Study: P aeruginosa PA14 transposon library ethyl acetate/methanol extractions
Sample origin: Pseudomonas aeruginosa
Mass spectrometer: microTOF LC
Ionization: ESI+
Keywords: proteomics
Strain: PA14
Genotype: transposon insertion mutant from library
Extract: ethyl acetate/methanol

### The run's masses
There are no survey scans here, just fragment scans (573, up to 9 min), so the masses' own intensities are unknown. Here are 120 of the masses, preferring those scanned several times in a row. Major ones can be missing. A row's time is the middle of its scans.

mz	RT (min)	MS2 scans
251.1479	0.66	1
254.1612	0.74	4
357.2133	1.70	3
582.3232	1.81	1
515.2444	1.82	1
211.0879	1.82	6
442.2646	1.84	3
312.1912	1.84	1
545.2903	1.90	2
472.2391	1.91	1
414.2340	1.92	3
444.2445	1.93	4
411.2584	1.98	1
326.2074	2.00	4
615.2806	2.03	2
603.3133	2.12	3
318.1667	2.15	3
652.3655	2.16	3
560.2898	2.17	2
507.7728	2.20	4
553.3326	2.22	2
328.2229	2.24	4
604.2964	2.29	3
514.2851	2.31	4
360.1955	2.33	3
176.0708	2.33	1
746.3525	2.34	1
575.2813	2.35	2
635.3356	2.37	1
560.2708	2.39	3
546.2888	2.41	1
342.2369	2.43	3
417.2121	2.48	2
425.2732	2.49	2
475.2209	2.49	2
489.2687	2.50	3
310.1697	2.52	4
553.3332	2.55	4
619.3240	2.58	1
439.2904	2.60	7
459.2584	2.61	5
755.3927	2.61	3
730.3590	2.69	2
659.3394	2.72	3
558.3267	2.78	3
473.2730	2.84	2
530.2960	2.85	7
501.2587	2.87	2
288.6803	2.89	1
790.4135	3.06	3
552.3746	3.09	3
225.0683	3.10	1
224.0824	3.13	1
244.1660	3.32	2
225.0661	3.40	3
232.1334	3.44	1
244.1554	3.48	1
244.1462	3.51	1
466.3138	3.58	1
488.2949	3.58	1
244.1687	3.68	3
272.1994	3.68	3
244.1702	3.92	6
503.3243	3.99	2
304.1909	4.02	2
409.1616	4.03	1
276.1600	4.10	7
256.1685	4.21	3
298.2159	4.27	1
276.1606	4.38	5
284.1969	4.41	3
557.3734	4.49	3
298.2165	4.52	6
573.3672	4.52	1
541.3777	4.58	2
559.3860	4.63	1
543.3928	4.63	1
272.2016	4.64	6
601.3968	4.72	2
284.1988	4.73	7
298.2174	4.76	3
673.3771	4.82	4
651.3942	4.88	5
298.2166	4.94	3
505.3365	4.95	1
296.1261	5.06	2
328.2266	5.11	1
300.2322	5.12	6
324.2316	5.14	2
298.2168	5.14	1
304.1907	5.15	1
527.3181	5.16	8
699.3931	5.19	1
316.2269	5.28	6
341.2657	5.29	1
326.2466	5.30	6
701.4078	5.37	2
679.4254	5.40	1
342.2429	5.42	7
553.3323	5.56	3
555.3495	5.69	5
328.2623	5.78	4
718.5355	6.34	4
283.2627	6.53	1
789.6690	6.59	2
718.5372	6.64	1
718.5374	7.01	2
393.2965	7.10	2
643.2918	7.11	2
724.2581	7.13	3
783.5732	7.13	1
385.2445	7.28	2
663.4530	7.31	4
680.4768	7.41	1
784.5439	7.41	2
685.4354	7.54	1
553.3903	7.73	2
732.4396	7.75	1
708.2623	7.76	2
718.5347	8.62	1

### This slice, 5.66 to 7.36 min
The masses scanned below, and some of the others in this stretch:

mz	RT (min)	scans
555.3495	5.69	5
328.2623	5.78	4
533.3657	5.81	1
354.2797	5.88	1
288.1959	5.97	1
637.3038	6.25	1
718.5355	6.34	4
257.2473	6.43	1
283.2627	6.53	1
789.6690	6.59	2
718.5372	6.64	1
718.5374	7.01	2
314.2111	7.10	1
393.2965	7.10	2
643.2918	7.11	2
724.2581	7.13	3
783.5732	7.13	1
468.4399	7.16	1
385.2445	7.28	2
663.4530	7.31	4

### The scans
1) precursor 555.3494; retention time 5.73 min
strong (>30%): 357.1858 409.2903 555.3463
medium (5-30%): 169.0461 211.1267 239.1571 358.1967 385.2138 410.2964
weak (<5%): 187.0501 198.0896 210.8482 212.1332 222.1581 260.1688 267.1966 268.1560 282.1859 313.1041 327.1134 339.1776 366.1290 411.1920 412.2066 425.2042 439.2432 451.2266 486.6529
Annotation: Tentatively CCCCCCCCCC(CC(=O)O)OC(=O)CC(CCCCCCC)OC1OC(C)C(O)C(O)C1O or a related isomer (C28H52O9, [M+Na]+). (p = 0.51).
Possible structures for C28H52O9 [M+Na]+ (probability):
  CCCCCCCCCC(CC(=O)O)OC(=O)CC(CCCCCCC)OC1OC(C)C(O)C(O)C1O: 40%
  CCCCCCCCCC(CC(=O)OC(CCCCCCC)CC(=O)O)OC1OC(C)C(O)C(O)C1O: 15%
  not listed: 45%
Annotated peaks:
  555.3463: C28H52NaO9+ precursor
  409.2903: C22H42NaO5+
  357.1858: C16H30NaO7+
  267.1966: C16H27O3+
  169.0461: C6H10NaO4+

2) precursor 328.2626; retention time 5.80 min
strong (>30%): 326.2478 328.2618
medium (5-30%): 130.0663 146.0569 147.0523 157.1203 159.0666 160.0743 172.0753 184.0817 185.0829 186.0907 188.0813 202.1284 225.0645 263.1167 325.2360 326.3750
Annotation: Composition C22H34NO+; not identified further.

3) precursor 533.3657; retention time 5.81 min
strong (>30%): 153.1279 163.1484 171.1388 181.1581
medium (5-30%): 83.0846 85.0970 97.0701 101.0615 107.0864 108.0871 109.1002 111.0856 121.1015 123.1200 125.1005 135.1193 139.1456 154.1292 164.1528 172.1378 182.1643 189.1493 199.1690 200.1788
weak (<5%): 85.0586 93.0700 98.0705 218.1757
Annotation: Tentatively CCCCCCCCCC(CC(=O)OC(CCCCCCC)CC(=O)O)OC1OC(C)C(O)C(O)C1O or a related isomer (C28H52O9, [M+H]+). (p = 0.52).
Possible structures for C28H52O9 [M+H]+ (probability):
  CCCCCCCCCC(CC(=O)OC(CCCCCCC)CC(=O)O)OC1OC(C)C(O)C(O)C1O: 26%
  CCCCCCCCCC(CC(=O)O)OC(=O)CC(CCCCCCC)OC1OC(C)C(O)C(O)C1O: 18%
  not listed: 56%
Annotated peaks:
  199.1690: C12H23O2+
  189.1493: C10H21O3+
  181.1581: C12H21O+
  171.1388: C10H19O2+
  163.1484: C12H19+
  153.1279: C10H17O+
  121.1015: C9H13+
  109.1002: C8H13+
  107.0864: C8H11+
  101.0615: C5H9O2+
  93.0700: C7H9+
  83.0846: C6H11+

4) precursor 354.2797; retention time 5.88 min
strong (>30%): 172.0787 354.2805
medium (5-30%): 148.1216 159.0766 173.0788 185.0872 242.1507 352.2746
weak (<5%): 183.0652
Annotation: Tentative composition C24H36NO+. This scan alone may not settle the call.

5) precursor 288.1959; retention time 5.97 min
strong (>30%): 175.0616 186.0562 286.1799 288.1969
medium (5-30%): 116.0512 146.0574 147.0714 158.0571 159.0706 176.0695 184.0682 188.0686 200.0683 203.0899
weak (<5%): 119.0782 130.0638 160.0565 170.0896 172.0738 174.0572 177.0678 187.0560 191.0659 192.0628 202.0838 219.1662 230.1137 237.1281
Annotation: Composition C18H26NO2+; not identified further.

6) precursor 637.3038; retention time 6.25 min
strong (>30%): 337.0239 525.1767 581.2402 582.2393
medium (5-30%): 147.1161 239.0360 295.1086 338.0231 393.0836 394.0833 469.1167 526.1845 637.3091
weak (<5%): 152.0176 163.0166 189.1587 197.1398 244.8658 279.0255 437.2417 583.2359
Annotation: Tentative composition C33H51O8P2+. (p = 0.58).
Possible structures for C33H50O8P2 [M+H]+ (probability):
  CC(C)(C)c1ccc(OP2(=O)OCC3(CO2)COP(=O)(Oc2ccc(C(C)(C)C)cc2C(C)(C)C)OC3)c(C(C)(C)C)c1: 47%
  not listed: 53%
Annotated peaks:
  637.3091: C33H51O8P2+ precursor
  581.2402: C29H43O8P2+ (C4H8 lost)
  525.1767: C25H35O8P2+
  469.1167: C21H27O8P2+
  393.0836: C15H23O8P2+
  147.1161: C11H15+

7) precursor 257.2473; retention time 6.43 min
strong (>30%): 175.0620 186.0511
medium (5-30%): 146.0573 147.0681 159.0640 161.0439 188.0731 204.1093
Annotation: Tentative composition C16H33O2+. This scan alone may not settle the call. Some main peaks are unassigned, so the spectrum may be mixed.

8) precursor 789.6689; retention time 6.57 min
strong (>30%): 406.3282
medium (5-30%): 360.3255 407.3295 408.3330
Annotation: Tentative composition C46H90N2NaO6+. (p = 0.51)

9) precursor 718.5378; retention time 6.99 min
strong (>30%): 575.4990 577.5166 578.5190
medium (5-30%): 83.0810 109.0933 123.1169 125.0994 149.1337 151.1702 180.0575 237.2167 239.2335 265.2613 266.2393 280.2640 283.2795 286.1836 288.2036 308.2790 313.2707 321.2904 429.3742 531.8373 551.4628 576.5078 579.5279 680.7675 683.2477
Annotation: Probably PE 34:1, C39H76NO8P, as [M+H]+. (p = 0.74).
Annotated peaks:
  577.5166: C37H69O4+
  576.5078: C33H71NO4P+
  313.2707: C19H37O3+
  280.2640: C18H34NO+
  149.1337: C11H17+
  123.1169: C9H15+

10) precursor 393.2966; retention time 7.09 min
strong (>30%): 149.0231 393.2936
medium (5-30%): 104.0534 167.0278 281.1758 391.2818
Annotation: Tentative composition C22H42NaO4+. This scan alone may not settle the call.

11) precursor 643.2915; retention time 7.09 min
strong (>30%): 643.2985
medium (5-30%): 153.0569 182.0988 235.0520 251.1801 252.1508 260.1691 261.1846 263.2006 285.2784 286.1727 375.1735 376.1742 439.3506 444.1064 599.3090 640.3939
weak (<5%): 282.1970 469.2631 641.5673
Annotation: Tentative composition C33H50NaO7P2+. This ion alone may not settle the call. (p = 0.56).
Annotated peaks:
  643.2985: C33H50NaO7P2+ precursor
  285.2784: C18H37O2+
  251.1801: C19H23+

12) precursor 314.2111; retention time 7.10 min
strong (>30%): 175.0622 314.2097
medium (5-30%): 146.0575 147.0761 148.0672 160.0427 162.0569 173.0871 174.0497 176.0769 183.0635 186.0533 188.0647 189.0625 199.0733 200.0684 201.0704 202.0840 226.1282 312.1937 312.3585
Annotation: Tentative composition C20H28NO2+. This scan alone may not settle the call.

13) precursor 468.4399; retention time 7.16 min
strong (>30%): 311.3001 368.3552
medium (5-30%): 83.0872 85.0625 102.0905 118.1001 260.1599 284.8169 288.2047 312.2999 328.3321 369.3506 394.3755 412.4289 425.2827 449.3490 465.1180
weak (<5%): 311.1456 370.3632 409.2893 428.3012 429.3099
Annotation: Tentatively CCCCCCCCCCCCCCCCCC(=O)OCCN1C(C)(C)CC(O)CC1(C)C or a related isomer (C29H57NO3, [M+H]+). This scan alone may not settle the call. (p = 0.70).
Annotated peaks:
  369.3506: C27H45+
  368.3552: C23H46NO2+
  102.0905: C5H12NO+
  83.0872: C6H11+

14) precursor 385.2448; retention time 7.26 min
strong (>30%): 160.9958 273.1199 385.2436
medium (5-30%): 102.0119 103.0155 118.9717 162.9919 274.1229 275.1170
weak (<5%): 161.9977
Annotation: Likely formula C19H36N4S2 ([M+H]+, ion C19H37N4S2+). (p = 0.81).
Possible structures for C19H36N4S2 [M+H]+ (probability):
  4,6-bis(octylsulfanyl)-1,3,5-triazin-2-amine, CCCCCCCCSc1nc(N)nc(SCCCCCCCC)n1: 23%
  6-(dioctylamino)-1H-1,3,5-triazine-2,4-dithione, CCCCCCCCN(CCCCCCCC)c1nc(=S)[nH]c(=S)[nH]1: 9%
  CCCCC(CC)CSc1nc(N)nc(SCC(CC)CCCC)n1 (in silico): 7%
  6-[bis(2-ethylhexyl)amino]-1H-1,3,5-triazine-2,4-dithione, CCCCC(CC)CN(CC(CC)CCCC)c1nc(=S)[nH]c(=S)[nH]1: 3%
  not listed: 58%
Annotated peaks:
  385.2436: C19H37N4S2+ precursor
  273.1199: C11H21N4S2+
  118.9717: C2H3N2S2+

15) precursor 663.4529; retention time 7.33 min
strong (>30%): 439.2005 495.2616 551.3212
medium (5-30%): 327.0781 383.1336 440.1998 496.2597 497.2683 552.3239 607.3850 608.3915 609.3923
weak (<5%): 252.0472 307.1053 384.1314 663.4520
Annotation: Tentatively Tris(2,4-di-tert-butylphenyl)phosphate, CC(C)(C)c1ccc(OP(=O)(Oc2ccc(C(C)(C)C)cc2C(C)(C)C)Oc2ccc(C(C)(C)C)cc2C(C)(C)C)c(C(C)(C)C)c1 or a related isomer (C42H63O4P, [M+H]+). This scan alone may not settle the call. (p = 0.63).
Possible structures for C42H63O4P [M+H]+ (probability):
  Tris(2,4-di-tert-butylphenyl)phosphate, CC(C)(C)c1ccc(OP(=O)(Oc2ccc(C(C)(C)C)cc2C(C)(C)C)Oc2ccc(C(C)(C)C)cc2C(C)(C)C)c(C(C)(C)C)c1: 23%
  tris(2,5-ditert-butylphenyl) phosphate, CC(C)(C)c1ccc(C(C)(C)C)c(OP(=O)(Oc2cc(C(C)(C)C)ccc2C(C)(C)C)Oc2cc(C(C)(C)C)ccc2C(C)(C)C)c1: 3%
  not listed: 74%
Annotated peaks:
  663.4520: C42H64O4P+ precursor
  607.3850: C38H56O4P+ (C4H8 lost)
  495.2616: C30H40O4P+
  439.2005: C26H32O4P+

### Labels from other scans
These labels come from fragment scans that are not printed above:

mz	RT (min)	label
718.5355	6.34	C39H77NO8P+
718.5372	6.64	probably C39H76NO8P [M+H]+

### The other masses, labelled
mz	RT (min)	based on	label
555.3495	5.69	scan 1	tentatively CCCCCCCCCC(CC(=O)O)OC(=O)CC(CCCCCCC)OC1OC(C)C(O)C(O)C1O or an isomer, C28H52O9 [M+Na]+
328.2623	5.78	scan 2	probably C22H34NO+
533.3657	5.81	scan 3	tentatively CCCCCCCCCC(CC(=O)OC(CCCCCCC)CC(=O)O)OC1OC(C)C(O)C(O)C1O or an isomer, C28H52O9 [M+H]+
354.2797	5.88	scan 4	tentatively C24H36NO+
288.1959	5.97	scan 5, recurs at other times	probably C18H26NO2+ (perhaps background, or a peak's tail)
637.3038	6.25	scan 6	tentatively C33H51O8P2+
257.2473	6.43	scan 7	tentatively C16H33O2+ (the spectrum may be mixed)
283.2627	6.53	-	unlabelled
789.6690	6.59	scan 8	tentatively C46H90N2NaO6+
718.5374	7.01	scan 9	likely PE 34:1, C39H76NO8P [M+H]+
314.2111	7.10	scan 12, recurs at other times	tentatively C20H28NO2+ (perhaps background, or a peak's tail)
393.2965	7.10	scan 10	tentatively C22H42NaO4+
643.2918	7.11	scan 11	tentatively C33H50NaO7P2+
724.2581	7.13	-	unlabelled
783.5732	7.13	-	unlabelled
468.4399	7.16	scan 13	tentatively CCCCCCCCCCCCCCCCCC(=O)OCCN1C(C)(C)CC(O)CC1(C)C or an isomer, C29H57NO3 [M+H]+, usually a lab contaminant
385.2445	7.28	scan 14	probably C19H36N4S2 [M+H]+
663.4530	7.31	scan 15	tentatively Tris(2,4-di-tert-butylphenyl)phosphate or an isomer, C42H63O4P [M+H]+, usually a lab contaminant